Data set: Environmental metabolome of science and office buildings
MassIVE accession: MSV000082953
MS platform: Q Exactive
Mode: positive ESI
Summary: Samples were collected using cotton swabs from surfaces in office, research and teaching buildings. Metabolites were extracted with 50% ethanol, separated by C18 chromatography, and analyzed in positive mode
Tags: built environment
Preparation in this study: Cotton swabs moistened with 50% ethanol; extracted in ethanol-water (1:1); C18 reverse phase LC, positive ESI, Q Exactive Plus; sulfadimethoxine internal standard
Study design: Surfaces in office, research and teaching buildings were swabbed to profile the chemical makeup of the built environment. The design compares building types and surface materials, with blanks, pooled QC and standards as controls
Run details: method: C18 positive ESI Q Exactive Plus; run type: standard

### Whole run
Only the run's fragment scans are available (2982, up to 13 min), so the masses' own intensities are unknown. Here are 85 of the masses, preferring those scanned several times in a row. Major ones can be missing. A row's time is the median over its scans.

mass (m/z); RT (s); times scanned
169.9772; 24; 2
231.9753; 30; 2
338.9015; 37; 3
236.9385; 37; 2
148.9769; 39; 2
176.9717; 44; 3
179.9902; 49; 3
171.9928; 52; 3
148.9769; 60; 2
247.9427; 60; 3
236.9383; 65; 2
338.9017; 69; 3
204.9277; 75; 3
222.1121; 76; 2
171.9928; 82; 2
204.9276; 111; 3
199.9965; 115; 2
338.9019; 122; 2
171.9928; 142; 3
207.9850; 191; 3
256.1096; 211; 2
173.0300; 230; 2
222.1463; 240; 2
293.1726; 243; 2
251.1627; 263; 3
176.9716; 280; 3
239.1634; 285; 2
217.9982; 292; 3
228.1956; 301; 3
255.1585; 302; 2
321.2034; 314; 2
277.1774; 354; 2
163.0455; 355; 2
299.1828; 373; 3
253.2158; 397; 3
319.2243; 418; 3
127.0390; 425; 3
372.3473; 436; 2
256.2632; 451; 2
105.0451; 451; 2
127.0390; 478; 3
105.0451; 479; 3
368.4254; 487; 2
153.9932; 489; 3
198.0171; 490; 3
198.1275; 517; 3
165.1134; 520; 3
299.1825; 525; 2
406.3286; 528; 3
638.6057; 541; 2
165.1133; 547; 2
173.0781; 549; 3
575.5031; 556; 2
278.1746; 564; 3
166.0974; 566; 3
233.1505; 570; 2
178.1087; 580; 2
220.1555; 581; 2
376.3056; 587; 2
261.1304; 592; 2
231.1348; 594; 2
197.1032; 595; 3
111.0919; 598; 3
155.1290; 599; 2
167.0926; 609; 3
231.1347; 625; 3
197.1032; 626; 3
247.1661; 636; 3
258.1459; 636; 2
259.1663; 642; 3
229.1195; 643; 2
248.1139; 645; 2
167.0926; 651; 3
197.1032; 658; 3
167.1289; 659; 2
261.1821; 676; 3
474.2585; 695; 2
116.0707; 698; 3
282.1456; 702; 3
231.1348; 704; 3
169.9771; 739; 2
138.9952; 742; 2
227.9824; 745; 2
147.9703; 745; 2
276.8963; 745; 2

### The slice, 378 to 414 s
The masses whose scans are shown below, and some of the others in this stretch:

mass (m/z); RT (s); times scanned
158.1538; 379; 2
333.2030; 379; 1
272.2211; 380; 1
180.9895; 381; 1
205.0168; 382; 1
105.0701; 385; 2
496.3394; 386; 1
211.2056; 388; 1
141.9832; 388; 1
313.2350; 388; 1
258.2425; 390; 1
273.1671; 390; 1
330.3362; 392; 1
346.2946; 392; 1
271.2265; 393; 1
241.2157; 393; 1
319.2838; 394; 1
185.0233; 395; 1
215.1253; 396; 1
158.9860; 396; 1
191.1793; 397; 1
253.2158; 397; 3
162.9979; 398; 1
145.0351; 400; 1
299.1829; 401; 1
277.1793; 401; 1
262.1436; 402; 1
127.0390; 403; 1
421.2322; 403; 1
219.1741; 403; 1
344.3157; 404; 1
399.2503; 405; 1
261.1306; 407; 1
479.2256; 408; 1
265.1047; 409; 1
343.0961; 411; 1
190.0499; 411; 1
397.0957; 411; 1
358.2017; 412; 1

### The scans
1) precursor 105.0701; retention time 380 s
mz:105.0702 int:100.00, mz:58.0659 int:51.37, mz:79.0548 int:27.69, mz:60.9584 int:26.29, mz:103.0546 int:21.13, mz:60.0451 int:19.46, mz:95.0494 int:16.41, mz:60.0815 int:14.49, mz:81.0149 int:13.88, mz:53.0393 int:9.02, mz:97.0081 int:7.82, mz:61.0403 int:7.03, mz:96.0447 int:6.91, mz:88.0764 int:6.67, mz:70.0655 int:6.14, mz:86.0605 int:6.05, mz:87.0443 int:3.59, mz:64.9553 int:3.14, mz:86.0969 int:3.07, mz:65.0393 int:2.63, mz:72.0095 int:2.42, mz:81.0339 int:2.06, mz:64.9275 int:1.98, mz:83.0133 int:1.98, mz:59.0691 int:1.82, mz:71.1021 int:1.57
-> Fragments with one fitting formula: 103.0546 C8H7+, 79.0548 C6H7+, 65.0393 C5H5+, 53.0393 C4H5+. No formula scored well. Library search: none.

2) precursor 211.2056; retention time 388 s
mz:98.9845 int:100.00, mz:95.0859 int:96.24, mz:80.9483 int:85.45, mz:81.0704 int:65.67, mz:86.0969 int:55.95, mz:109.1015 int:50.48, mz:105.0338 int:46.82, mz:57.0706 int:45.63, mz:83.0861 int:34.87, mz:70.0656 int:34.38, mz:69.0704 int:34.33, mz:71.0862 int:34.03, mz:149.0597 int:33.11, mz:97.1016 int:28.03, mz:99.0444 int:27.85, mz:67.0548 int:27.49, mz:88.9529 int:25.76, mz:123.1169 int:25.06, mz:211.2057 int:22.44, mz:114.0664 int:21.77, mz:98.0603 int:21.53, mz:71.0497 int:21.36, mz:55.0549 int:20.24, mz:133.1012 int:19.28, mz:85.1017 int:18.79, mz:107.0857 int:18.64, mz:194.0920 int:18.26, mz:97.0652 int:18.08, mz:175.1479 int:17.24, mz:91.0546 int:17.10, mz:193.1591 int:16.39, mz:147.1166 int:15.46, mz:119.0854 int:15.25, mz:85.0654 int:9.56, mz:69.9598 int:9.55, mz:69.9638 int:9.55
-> Fragments with one fitting formula: 123.1169 C9H15+, 109.1015 C8H13+, 97.1016 C7H13+, 97.0652 C6H9O+, 95.0859 C7H11+, 85.1017 C6H13+, 85.0654 C5H9O+, 83.0861 C6H11+, 81.0704 C6H9+, 71.0862 C5H11+, 71.0497 C4H7O+, 69.0704 C5H9+, 67.0548 C5H7+, 57.0706 C4H9+, 55.0549 C4H7+. No formula scored well. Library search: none.

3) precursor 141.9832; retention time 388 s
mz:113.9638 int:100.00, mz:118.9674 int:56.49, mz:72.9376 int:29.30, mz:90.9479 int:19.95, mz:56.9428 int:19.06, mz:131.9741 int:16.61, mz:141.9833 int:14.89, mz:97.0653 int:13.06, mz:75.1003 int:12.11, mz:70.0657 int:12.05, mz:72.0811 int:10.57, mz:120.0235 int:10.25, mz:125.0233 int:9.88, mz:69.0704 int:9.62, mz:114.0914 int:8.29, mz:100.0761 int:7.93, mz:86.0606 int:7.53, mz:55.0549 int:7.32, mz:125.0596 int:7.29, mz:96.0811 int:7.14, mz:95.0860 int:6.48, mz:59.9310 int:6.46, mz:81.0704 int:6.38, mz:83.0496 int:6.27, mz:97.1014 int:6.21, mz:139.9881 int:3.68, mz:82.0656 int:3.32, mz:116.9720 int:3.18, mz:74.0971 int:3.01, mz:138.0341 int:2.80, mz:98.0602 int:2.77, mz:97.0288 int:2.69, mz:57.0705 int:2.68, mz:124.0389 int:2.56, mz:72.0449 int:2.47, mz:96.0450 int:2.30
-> Reads as chromium adduct ion (CrC2H6N2O2+).

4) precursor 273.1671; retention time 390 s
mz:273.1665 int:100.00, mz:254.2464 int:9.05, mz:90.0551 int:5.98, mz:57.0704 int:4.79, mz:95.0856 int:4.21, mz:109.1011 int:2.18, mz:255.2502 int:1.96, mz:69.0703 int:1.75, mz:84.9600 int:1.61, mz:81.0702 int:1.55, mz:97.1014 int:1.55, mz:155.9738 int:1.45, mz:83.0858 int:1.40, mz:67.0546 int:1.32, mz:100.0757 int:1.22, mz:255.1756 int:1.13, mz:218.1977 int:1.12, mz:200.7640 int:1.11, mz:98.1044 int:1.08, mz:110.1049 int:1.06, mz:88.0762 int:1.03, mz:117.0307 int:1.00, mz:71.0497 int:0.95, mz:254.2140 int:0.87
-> Fragments with one fitting formula: 109.1011 C8H13+, 100.0757 C5H10NO+, 97.1014 C7H13+, 95.0856 C7H11+, 83.0858 C6H11+, 81.0702 C6H9+, 71.0497 C4H7O+, 69.0703 C5H9+, 67.0546 C5H7+, 57.0704 C4H9+. No formula scored well. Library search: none.

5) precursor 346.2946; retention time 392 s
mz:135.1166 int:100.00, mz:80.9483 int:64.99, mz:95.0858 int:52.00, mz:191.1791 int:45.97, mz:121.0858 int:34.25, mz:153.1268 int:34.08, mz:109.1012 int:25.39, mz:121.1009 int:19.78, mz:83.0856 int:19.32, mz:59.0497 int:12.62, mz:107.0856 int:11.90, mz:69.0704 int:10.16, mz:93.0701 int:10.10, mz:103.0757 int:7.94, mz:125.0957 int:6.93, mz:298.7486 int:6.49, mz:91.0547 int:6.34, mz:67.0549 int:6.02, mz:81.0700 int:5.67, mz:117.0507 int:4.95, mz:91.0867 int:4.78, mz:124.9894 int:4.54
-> Likely formula C19H36O4 ([M+NH4]+, ion C19H40NO4+).
Peaks: m/z 59.0497 C3H7O+ | m/z 67.0549 C5H7+ | m/z 69.0704 C5H9+ | m/z 81.0700 C6H9+ | m/z 83.0856 C6H11+ | m/z 91.0547 C7H7+ | m/z 93.0701 C7H9+ | m/z 95.0858 C7H11+ | m/z 103.0757 C5H11O2+ | m/z 107.0856 C8H11+ | m/z 109.1012 C8H13+ | m/z 121.0858 C5H13O3+ | m/z 121.1009 C9H13+ | m/z 125.0957 C8H13O+ | m/z 135.1166 C10H15+ | m/z 153.1268 C10H17O+

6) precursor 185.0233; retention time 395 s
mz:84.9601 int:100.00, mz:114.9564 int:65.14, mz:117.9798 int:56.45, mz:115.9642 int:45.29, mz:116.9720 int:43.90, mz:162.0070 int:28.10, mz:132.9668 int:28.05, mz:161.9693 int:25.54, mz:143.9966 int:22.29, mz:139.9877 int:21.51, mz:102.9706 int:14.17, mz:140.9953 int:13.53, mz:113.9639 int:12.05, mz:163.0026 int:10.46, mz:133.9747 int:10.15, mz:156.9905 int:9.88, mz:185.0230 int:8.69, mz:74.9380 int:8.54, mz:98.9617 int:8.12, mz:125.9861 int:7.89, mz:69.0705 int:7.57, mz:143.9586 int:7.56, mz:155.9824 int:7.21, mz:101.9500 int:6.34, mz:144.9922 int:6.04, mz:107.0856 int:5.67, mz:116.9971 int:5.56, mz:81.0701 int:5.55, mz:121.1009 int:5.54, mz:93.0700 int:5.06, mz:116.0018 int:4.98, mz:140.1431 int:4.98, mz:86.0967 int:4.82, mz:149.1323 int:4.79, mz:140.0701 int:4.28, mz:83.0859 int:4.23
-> Likely inorganic or metal-containing ion.

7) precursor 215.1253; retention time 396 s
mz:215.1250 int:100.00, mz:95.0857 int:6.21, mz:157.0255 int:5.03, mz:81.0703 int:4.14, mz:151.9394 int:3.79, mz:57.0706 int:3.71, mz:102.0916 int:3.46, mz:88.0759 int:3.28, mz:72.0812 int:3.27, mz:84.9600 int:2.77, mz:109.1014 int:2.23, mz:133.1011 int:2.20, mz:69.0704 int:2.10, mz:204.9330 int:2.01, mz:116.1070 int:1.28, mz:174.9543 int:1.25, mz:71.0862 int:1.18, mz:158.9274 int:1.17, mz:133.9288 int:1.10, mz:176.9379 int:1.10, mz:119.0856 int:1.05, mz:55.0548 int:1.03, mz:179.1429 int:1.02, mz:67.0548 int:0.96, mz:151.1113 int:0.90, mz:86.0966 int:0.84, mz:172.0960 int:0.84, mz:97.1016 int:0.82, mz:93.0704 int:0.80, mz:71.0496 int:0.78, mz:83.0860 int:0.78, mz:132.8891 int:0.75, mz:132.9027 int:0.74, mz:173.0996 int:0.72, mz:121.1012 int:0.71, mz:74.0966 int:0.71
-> Fragments with one fitting formula: 86.0966 C5H12N+, 74.0966 C4H12N+, 72.0812 C4H10N+, 71.0862 C5H11+, 57.0706 C4H9+. No formula scored well. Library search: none.

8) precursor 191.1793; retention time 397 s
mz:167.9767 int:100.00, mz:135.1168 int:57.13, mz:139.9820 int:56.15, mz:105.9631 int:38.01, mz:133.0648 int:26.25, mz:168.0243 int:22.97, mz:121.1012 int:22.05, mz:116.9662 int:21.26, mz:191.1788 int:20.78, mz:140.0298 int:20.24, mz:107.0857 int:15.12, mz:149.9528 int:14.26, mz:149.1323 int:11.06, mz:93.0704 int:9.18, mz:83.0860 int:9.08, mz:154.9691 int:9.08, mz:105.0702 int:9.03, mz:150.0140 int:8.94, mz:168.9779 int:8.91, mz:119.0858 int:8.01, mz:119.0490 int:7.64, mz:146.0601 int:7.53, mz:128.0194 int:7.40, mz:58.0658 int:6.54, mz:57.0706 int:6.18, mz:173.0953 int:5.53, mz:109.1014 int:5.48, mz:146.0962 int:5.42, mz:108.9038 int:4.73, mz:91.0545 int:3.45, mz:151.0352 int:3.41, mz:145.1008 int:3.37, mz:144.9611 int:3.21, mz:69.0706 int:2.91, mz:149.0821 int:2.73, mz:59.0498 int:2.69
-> Best ion formula, uncertain: C14H23+. Much of the strong signal is not assigned to this ion.

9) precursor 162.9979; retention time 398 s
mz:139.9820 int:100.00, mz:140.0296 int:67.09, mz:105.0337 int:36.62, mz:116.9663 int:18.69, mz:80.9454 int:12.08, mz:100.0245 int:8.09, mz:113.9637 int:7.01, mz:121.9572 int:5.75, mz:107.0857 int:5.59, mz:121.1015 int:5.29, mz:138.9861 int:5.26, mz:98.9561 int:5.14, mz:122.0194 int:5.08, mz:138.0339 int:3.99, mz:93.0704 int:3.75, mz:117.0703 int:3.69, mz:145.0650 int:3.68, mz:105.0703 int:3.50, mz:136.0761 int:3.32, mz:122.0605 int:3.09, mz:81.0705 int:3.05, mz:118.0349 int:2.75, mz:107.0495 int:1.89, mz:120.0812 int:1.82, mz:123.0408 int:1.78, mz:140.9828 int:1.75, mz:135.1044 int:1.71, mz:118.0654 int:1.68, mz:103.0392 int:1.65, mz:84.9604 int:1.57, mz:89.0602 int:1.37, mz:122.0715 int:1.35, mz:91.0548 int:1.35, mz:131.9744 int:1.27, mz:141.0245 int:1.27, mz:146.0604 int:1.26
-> No formula scored well. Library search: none.

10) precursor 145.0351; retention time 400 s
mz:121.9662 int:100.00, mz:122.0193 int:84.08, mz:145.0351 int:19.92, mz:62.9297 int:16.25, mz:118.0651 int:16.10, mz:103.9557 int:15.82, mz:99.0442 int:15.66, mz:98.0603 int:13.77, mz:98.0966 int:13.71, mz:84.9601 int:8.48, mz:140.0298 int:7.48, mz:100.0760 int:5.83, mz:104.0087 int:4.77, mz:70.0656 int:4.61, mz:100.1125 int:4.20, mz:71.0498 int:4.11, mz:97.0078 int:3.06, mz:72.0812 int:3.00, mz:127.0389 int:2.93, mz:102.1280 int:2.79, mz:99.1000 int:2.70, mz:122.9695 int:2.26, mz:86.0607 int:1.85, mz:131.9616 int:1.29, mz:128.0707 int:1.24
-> No formula scored well. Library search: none.

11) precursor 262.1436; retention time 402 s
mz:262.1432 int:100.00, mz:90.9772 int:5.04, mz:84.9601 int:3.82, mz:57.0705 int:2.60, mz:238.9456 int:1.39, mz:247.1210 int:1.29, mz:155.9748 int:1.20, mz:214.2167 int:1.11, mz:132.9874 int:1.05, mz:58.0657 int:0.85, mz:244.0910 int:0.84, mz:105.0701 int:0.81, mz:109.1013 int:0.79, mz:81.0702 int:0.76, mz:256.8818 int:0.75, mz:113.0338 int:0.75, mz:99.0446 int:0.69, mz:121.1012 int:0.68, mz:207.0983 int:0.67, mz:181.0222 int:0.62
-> Best ion formula, uncertain: C15H20NO3+.

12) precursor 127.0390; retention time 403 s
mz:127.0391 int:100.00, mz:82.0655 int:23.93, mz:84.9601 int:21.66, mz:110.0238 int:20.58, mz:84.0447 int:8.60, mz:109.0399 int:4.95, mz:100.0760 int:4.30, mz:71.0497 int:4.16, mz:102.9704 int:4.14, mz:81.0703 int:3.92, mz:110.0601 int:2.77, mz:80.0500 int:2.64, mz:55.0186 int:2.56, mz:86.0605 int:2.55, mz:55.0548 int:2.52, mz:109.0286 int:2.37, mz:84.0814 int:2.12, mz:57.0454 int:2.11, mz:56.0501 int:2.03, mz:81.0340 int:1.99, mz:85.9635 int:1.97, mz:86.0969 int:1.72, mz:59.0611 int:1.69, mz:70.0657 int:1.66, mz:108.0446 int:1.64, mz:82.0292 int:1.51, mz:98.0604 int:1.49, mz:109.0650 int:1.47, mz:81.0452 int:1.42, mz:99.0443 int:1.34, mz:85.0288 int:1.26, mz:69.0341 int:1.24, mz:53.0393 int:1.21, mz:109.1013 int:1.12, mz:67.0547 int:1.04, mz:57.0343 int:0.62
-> Ion formula C6H7O3+; adduct and structure open. A better scan would help confirm this.

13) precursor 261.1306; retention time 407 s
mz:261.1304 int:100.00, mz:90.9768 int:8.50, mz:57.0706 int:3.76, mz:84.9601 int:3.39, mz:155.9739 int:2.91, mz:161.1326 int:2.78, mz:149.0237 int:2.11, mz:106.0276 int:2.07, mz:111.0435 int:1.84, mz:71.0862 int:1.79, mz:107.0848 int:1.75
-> Ion formula C10H22NaO6+; adduct and structure open. Another ion of the same compound would help confirm this.

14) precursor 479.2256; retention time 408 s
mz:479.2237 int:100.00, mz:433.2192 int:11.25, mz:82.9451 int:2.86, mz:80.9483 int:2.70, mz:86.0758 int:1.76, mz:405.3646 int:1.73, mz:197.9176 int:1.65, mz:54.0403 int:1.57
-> Best ion formula, uncertain: C23H36NaO9+. A better scan would help confirm this.

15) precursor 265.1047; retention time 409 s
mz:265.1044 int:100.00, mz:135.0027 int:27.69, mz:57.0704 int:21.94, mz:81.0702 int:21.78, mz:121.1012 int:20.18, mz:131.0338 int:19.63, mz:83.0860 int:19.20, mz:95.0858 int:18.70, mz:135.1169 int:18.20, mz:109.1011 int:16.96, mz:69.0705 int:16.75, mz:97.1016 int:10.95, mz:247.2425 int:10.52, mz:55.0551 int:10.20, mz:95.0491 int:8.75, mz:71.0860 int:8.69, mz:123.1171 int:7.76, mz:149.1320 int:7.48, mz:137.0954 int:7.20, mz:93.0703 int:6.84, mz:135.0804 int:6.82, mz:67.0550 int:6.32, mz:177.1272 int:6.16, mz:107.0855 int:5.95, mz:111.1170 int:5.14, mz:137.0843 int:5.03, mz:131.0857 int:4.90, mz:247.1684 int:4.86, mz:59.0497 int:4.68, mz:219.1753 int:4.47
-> Fragments with one fitting formula: 135.1169 C10H15+, 123.1171 C9H15+, 121.1012 C9H13+, 111.1170 C8H15+, 109.1011 C8H13+, 107.0855 C8H11+, 97.1016 C7H13+, 95.0858 C7H11+, 95.0491 C6H7O+, 93.0703 C7H9+, 83.0860 C6H11+, 81.0702 C6H9+, 71.0860 C5H11+, 69.0705 C5H9+, 67.0550 C5H7+, 59.0497 C3H7O+, 57.0704 C4H9+, 55.0551 C4H7+. No formula scored well. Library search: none.

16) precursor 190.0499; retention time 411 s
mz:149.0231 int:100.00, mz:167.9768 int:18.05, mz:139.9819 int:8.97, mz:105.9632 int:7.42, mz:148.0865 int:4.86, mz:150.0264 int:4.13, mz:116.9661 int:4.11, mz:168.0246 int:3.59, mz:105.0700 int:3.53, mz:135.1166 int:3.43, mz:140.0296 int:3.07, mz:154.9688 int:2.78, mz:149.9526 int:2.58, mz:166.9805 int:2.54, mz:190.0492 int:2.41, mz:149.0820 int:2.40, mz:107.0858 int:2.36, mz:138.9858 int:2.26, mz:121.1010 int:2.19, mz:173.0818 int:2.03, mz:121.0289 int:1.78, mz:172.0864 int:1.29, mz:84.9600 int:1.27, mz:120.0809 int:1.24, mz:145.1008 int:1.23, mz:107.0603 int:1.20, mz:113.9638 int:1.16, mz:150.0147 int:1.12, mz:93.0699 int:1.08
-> Best ion formula, uncertain: C10H8NO3+. Another ion of the same compound would help confirm this.
Peaks: m/z 149.0231 C8H5O3+ loss of C2H3N | m/z 190.0492 C10H8NO3+ precursor

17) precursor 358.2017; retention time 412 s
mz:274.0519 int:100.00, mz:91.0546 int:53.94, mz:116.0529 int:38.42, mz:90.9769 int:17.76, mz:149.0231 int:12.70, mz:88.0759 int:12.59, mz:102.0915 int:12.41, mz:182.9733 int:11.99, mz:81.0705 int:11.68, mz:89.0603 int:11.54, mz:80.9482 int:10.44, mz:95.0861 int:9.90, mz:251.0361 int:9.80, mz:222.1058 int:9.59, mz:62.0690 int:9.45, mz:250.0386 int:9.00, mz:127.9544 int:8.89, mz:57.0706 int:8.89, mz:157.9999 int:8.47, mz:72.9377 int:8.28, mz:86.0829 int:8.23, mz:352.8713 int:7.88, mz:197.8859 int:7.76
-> Best ion formula, uncertain: C21H28NO4+. A better scan would help confirm this.

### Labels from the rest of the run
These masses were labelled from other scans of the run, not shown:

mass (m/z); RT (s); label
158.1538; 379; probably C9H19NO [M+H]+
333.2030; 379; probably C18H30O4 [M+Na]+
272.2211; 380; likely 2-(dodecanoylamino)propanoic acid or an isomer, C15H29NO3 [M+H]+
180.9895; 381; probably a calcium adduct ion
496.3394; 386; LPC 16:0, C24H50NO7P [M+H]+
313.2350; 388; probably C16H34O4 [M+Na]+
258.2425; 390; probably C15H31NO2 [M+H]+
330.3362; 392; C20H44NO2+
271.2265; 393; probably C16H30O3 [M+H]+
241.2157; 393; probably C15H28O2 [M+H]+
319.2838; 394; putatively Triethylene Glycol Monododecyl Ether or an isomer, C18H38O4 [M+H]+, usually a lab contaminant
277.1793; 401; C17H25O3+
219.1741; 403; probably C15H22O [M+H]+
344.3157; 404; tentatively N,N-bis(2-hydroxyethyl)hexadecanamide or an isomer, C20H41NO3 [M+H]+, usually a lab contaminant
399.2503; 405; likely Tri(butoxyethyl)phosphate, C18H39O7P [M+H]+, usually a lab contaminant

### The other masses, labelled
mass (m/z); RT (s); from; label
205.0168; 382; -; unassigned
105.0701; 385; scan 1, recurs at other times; unassigned (perhaps background, or a peak's tail)
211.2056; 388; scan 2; unassigned
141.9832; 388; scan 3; probably a chromium adduct ion
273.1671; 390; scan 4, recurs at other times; unassigned (perhaps background, or a peak's tail)
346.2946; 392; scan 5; probably C19H36O4 [M+NH4]+
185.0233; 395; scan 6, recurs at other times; probably an inorganic or metal-containing ion (perhaps background, or a peak's tail)
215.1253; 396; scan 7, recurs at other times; unassigned (perhaps background, or a peak's tail)
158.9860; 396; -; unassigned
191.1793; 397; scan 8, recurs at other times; tentatively C14H23+ (the spectrum may be mixed) (perhaps background, or a peak's tail)
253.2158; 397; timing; probably [M+H-H2O]+ of the molecule that gives 271.2265 (C16H30O3)
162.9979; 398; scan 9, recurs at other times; unassigned (perhaps background, or a peak's tail)
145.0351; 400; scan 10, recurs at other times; unassigned (perhaps background, or a peak's tail)
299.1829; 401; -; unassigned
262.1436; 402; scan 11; tentatively C15H20NO3+
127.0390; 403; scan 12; probably C6H7O3+
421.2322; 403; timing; probably [M+Na]+ of the molecule that gives 399.2503 (likely Tri(butoxyethyl)phosphate), usually a lab contaminant
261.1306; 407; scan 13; probably C10H22NaO6+
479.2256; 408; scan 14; tentatively C23H36NaO9+
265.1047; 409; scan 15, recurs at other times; unassigned (perhaps background, or a peak's tail)
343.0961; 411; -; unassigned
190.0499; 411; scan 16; tentatively C10H8NO3+
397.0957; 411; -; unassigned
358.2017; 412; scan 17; tentatively C21H28NO4+

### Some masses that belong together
- At 393 s, 2 masses probably come from one molecule, C16H30O3: 271.2265 [M+H]+ and 253.2158 [M+H-H2O]+.
- At 405 s, 2 masses probably come from one molecule, likely Tri(butoxyethyl)phosphate (C18H39O7P), usually a lab contaminant: 399.2503 [M+H]+ and 421.2322 [M+Na]+.